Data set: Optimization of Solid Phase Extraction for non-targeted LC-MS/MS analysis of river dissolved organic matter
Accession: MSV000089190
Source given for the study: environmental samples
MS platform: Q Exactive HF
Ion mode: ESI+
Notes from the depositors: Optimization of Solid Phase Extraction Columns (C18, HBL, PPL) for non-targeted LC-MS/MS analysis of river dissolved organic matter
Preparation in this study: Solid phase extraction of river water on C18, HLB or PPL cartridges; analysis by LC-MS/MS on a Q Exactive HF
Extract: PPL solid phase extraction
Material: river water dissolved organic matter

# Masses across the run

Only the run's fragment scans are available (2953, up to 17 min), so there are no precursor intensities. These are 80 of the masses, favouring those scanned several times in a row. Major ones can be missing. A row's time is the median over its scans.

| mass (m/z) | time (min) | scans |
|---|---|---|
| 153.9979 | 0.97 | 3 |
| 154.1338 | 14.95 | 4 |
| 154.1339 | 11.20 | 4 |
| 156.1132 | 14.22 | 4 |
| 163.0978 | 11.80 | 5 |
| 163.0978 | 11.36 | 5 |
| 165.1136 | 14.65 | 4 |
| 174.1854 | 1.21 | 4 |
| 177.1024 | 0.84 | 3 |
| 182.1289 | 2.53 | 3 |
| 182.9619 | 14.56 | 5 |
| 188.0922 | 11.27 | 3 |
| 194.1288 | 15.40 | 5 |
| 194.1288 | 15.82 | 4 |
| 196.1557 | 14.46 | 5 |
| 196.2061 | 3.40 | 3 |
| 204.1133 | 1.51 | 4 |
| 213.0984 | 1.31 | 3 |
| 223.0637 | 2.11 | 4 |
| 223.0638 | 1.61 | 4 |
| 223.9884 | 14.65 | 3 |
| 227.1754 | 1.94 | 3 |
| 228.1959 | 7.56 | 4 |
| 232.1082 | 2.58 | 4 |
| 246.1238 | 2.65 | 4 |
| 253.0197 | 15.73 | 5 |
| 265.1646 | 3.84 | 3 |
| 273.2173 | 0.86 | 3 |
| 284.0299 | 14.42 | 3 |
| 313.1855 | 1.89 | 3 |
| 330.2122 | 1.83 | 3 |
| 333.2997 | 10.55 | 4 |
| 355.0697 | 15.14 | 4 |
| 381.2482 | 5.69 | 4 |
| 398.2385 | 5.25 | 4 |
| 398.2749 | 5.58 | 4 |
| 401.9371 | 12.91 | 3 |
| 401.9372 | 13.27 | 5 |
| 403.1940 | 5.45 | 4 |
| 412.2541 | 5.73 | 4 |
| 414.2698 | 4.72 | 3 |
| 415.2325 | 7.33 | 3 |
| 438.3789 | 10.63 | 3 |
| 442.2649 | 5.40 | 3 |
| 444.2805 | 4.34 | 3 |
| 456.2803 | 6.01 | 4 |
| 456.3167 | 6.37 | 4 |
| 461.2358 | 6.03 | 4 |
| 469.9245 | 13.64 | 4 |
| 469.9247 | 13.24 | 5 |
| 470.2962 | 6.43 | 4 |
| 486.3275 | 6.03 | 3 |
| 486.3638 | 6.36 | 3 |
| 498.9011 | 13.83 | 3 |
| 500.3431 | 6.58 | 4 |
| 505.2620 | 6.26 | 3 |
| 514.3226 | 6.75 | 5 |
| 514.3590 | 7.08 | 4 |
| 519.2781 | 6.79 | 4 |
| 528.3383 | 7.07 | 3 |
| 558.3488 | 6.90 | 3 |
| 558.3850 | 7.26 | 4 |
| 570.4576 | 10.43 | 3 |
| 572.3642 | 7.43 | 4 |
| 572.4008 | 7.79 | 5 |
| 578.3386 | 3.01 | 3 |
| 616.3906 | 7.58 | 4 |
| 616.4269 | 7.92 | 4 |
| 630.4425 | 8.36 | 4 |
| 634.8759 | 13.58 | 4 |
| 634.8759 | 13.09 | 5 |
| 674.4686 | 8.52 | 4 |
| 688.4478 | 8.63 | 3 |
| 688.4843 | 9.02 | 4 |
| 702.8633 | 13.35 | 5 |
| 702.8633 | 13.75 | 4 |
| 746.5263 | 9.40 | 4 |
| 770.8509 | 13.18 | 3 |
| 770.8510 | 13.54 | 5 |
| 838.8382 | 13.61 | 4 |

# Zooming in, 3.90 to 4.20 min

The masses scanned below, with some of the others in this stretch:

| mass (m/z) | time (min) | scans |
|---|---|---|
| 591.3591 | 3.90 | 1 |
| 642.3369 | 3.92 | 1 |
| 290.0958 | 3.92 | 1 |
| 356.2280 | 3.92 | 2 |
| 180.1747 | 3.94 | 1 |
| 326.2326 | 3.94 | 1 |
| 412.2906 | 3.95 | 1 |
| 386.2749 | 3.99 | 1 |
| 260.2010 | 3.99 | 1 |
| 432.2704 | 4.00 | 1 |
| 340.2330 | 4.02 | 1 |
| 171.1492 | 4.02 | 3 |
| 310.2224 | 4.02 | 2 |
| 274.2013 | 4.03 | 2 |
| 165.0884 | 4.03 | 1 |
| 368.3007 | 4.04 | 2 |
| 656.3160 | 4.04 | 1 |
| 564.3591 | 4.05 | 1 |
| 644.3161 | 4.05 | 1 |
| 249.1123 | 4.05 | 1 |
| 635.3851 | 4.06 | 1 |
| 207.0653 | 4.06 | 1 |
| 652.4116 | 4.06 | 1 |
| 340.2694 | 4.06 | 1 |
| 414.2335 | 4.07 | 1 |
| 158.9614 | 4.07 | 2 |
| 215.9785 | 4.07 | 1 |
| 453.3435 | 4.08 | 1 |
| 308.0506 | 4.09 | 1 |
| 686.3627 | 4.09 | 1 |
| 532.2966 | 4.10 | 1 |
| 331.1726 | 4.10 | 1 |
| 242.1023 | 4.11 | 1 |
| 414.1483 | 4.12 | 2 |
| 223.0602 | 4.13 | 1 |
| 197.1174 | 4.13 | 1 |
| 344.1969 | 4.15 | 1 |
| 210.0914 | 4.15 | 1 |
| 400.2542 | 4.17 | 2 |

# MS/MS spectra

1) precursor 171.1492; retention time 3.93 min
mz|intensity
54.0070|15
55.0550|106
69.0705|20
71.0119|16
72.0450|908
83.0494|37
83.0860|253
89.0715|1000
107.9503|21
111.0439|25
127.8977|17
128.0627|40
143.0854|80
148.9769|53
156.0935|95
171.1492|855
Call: C9H19N2O+; most likely C9H18N2O as [M+H]+. No structure assigned. (p = 0.89).
Annotated peaks:
- 55.0550 = C4H7+
- 72.0450 = C3H6NO+
- 83.0860 = C6H11+
- 89.0715 = C3H9N2O+
- 171.1492 = C9H19N2O+ (precursor)
Possible structures for C9H18N2O [M+H]+ (probability):
- 3-Cyclohexyl-1,1-dimethylurea, CN(C)C(=O)NC1CCCCC1, p=23%
- not listed, p=77%

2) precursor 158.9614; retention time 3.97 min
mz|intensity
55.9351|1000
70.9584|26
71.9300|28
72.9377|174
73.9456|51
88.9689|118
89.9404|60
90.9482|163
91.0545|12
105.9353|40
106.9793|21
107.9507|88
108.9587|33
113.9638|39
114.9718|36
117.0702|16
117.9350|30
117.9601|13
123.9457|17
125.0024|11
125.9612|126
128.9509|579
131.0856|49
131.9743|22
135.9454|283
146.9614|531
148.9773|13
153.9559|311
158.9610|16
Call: Reads as salt cluster ion. (p = 0.80)

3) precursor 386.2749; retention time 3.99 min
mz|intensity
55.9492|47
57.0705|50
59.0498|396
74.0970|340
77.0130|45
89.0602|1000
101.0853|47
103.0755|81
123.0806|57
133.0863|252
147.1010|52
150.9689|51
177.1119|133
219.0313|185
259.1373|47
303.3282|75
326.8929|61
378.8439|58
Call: Ion formula probably C17H40NO8+. (p = 0.53).
Annotated peaks:
- 57.0705 = C4H9+
- 59.0498 = C3H7O+
- 89.0602 = C4H9O2+
- 103.0755 = C5H11O2+
- 123.0806 = C8H11O+
- 133.0863 = C6H13O3+
- 147.1010 = C7H15O3+
- 177.1119 = C8H17O4+

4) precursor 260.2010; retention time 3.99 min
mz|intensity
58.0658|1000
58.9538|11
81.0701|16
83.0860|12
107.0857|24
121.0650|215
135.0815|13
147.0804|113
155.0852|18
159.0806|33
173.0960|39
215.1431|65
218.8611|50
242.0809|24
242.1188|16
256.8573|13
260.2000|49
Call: Likely Venlafaxine, COc1ccc(C(CN(C)C)C2(O)CCCCC2)cc1 (C17H27NO2, [M+H-H2O]+). (p = 0.78). Class: Phenol ethers.
Annotated peaks:
- 58.0658 = C3H8N+ dimethyliminium
- 121.0650 = C8H9O+
- 147.0804 = C10H11O+
- 215.1431 = C15H19O+
- 260.2000 = C17H26NO+ (precursor)
Possible structures for C17H27NO2 [M+H-H2O]+ (probability):
- Venlafaxine, COc1ccc(C(CN(C)C)C2(O)CCCCC2)cc1, p=78%
- COc1cccc(C2(O)CCC(C)CC2CN(C)C)c1, p=7%
- not listed, p=15%

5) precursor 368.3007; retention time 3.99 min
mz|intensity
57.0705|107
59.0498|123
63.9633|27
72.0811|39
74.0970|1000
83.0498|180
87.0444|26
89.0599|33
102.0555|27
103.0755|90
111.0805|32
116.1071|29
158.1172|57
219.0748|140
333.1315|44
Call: Low-mass fragments fit 103.0755 C5H11O2+, 74.0970 C4H12N+. No confident formula. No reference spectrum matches.

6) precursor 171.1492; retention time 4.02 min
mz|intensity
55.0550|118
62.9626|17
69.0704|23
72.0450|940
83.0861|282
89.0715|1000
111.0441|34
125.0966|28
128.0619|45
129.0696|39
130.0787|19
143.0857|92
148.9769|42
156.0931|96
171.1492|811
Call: C9H19N2O+; most likely C9H18N2O as [M+H]+. No structure assigned. (p = 0.89).
Annotated peaks:
- 55.0550 = C4H7+
- 72.0450 = C3H6NO+
- 83.0861 = C6H11+
- 89.0715 = C3H9N2O+
- 171.1492 = C9H19N2O+ (precursor)
Possible structures for C9H18N2O [M+H]+ (probability):
- 3-Cyclohexyl-1,1-dimethylurea, CN(C)C(=O)NC1CCCCC1, p=23%
- not listed, p=77%

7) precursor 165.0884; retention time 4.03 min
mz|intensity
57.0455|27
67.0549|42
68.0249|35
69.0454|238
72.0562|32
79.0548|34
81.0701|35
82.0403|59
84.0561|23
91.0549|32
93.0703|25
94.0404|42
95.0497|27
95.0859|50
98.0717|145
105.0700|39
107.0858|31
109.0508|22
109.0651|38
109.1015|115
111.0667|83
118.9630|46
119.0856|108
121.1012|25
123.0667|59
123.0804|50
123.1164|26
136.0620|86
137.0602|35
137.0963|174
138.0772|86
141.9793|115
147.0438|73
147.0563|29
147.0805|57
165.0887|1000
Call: Composition C6H9N6+; not identified further. A better scan would help confirm this.

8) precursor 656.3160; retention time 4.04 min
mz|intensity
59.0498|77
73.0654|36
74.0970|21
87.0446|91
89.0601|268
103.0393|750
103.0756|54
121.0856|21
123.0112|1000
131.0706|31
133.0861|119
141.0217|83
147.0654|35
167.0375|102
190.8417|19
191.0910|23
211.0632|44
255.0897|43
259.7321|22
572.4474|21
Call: Low-mass fragments fit 133.0861 C6H13O3+, 103.0756 C5H11O2+, 103.0393 C4H7O3+, 89.0601 C4H9O2+, 87.0446 C4H7O2+. No confident formula. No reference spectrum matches.

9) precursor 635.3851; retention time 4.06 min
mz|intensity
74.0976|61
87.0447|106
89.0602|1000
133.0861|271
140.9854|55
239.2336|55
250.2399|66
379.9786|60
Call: Likely HO-PEG14-OH, OCCOCCOCCOCCOCCOCCOCCOCCOCCOCCOCCOCCOCCOCCO (C28H58O15, [M+H]+). (p = 0.80). Class: Organooxygen compounds.
Annotated peaks:
- 87.0447 = C4H7O2+
- 89.0602 = C4H9O2+
- 133.0861 = C6H13O3+
Possible structures for C28H58O15 [M+H]+ (probability):
- HO-PEG14-OH, OCCOCCOCCOCCOCCOCCOCCOCCOCCOCCOCCOCCOCCOCCO, p=80%
- not listed, p=20%

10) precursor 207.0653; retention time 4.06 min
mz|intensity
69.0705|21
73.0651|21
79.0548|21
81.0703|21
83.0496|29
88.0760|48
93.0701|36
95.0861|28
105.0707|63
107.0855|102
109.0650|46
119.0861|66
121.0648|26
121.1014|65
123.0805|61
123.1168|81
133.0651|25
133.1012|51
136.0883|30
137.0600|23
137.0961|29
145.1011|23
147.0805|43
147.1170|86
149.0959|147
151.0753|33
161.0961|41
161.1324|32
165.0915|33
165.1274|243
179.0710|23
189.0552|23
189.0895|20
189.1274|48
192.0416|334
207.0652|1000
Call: C11H11O4+; most likely C11H10O4 as [M+H]+. No structure assigned.

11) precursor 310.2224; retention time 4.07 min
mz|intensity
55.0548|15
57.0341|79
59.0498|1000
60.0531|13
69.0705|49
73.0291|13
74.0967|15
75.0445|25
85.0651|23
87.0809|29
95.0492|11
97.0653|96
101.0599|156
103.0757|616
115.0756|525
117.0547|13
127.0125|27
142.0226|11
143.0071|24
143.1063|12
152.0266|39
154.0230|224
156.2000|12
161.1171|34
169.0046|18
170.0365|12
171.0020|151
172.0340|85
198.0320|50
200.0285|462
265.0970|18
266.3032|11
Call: C14H32NO6+; most likely C14H28O6 as [M+NH4]+. No structure assigned. (p = 0.85).
Annotated peaks:
- 57.0341 = C3H5O+
- 59.0498 = C3H7O+
- 69.0705 = C5H9+
- 97.0653 = C6H9O+
- 101.0599 = C5H9O2+
- 103.0757 = C5H11O2+
- 115.0756 = C6H11O2+

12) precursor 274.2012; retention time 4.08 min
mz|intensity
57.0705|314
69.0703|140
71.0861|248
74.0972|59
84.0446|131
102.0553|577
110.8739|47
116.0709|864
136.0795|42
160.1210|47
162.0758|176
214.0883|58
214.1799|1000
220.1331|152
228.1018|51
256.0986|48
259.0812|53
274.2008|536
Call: C14H28NO4+; most likely C14H27NO4 as [M+H]+. No structure assigned. (p = 0.87). Class: Carboxylic acids and derivatives.
Annotated peaks:
- 57.0705 = C4H9+
- 69.0703 = C5H9+
- 71.0861 = C5H11+
- 74.0972 = C4H12N+
- 84.0446 = C4H6NO+
- 102.0553 = C4H8NO2+
- 116.0709 = C5H10NO2+
- 162.0758 = C6H12NO4+
- 214.1799 = C12H24NO2+
- 274.2008 = C14H28NO4+ (precursor)

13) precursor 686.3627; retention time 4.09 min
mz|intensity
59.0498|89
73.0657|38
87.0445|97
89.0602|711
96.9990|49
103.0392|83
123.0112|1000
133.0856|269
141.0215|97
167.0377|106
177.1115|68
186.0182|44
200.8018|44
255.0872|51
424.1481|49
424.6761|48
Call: Low-mass fragments fit 103.0392 C4H7O3+, 89.0602 C4H9O2+, 87.0445 C4H7O2+. No confident formula. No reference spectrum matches.

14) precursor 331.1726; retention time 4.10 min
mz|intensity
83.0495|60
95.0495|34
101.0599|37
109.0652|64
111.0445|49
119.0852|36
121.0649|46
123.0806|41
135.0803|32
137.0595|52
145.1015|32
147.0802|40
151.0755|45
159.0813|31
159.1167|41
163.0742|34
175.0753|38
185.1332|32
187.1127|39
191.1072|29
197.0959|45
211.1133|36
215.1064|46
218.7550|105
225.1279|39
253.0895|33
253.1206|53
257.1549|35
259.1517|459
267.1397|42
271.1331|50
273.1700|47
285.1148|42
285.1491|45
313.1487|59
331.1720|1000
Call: C14H28NaO7+; most likely C14H28O7 as [M+Na]+. No structure assigned. This ion alone may not settle the call. (p = 0.79).
Annotated peaks:
- 83.0495 = C5H7O+
- 95.0495 = C6H7O+
- 101.0599 = C5H9O2+
- 109.0652 = C7H9O+
- 111.0445 = C6H7O2+
- 119.0852 = C9H11+
- 121.0649 = C8H9O+
- 123.0806 = C8H11O+
- 135.0803 = C9H11O+
- 137.0595 = C8H9O2+
- 145.1015 = C11H13+
- 147.0802 = C10H11O+
- 151.0755 = C9H11O2+
- 159.0813 = C11H11O+
- 159.1167 = C12H15+
- 175.0753 = C11H11O2+
- 187.1127 = C13H15O+
- 191.1072 = C12H15O2+
- 259.1517 = C11H24NaO5+
- 273.1700 = C14H25O5+
- 331.1720 = C14H28NaO7+ (precursor)

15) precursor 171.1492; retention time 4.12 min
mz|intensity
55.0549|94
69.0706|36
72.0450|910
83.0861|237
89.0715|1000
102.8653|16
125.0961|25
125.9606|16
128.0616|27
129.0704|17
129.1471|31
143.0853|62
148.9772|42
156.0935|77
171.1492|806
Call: C9H19N2O+; most likely C9H18N2O as [M+H]+. No structure assigned. (p = 0.89).
Annotated peaks:
- 55.0549 = C4H7+
- 72.0450 = C3H6NO+
- 83.0861 = C6H11+
- 89.0715 = C3H9N2O+
- 171.1492 = C9H19N2O+ (precursor)
Possible structures for C9H18N2O [M+H]+ (probability):
- 3-Cyclohexyl-1,1-dimethylurea, CN(C)C(=O)NC1CCCCC1, p=24%
- not listed, p=76%

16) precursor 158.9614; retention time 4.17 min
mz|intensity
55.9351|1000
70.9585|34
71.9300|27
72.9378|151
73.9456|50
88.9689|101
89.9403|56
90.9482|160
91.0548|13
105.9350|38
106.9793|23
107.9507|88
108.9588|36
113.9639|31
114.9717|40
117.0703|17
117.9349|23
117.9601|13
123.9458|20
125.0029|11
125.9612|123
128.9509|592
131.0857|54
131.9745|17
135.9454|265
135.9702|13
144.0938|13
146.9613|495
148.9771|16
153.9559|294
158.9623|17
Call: Reads as salt cluster ion. (p = 0.80)

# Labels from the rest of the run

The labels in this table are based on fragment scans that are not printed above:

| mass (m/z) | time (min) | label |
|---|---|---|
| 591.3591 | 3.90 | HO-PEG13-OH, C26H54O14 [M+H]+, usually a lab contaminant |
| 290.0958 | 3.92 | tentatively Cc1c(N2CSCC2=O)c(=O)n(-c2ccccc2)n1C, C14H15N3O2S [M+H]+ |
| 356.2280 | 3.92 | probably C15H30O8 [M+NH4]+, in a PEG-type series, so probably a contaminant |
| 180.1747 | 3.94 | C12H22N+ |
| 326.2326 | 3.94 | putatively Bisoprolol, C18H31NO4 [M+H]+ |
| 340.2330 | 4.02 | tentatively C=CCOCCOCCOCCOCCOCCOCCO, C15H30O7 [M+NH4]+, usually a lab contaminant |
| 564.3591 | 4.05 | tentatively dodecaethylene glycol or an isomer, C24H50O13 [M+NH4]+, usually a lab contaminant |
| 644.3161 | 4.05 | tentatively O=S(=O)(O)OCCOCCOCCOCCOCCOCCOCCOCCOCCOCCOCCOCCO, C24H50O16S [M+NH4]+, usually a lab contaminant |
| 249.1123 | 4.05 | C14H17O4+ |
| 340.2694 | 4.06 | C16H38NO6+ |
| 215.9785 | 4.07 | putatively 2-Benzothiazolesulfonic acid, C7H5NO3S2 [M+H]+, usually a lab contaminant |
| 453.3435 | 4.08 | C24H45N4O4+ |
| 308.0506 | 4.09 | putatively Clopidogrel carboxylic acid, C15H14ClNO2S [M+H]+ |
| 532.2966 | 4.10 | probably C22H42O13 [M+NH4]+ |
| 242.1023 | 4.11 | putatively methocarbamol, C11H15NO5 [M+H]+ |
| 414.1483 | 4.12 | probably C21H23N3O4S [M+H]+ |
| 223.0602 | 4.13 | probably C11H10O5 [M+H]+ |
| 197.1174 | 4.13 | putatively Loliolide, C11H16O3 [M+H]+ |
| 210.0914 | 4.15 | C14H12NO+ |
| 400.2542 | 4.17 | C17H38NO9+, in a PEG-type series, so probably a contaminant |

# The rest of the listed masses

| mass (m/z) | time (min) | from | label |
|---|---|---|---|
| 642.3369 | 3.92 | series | probably a PEG-type polymer or detergent, one of a series 44.026 Da apart in neutral mass |
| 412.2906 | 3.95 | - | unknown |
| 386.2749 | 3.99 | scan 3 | tentatively C17H40NO8+ |
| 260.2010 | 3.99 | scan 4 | likely Venlafaxine, C17H27NO2 [M+H-H2O]+ |
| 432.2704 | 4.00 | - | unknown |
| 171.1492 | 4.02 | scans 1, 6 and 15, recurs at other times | probably C9H18N2O [M+H]+ (perhaps background, or a peak's tail) |
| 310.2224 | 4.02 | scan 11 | probably C14H28O6 [M+NH4]+ |
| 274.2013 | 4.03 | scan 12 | probably C14H27NO4 [M+H]+ |
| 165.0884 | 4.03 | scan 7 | probably C6H9N6+ |
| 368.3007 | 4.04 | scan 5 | unknown |
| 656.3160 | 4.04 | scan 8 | unknown |
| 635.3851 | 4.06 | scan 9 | likely HO-PEG14-OH, C28H58O15 [M+H]+, usually a lab contaminant |
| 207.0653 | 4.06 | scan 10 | probably C11H10O4 [M+H]+ |
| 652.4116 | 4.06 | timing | probably [M+NH4]+ of the molecule that gives 635.3851 (likely HO-PEG14-OH), usually a lab contaminant |
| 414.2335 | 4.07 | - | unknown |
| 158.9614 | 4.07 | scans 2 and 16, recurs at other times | probably a salt cluster ion (perhaps background, or a peak's tail) |
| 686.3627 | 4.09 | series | probably a PEG-type polymer or detergent, one of a series 44.026 Da apart in neutral mass |
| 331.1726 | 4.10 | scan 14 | probably C14H28O7 [M+Na]+ |
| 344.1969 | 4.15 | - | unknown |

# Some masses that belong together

- At 4.06 min, 2 masses probably come from one molecule, likely HO-PEG14-OH (C28H58O15), usually a lab contaminant: 635.3851 [M+H]+ and 652.4116 [M+NH4]+.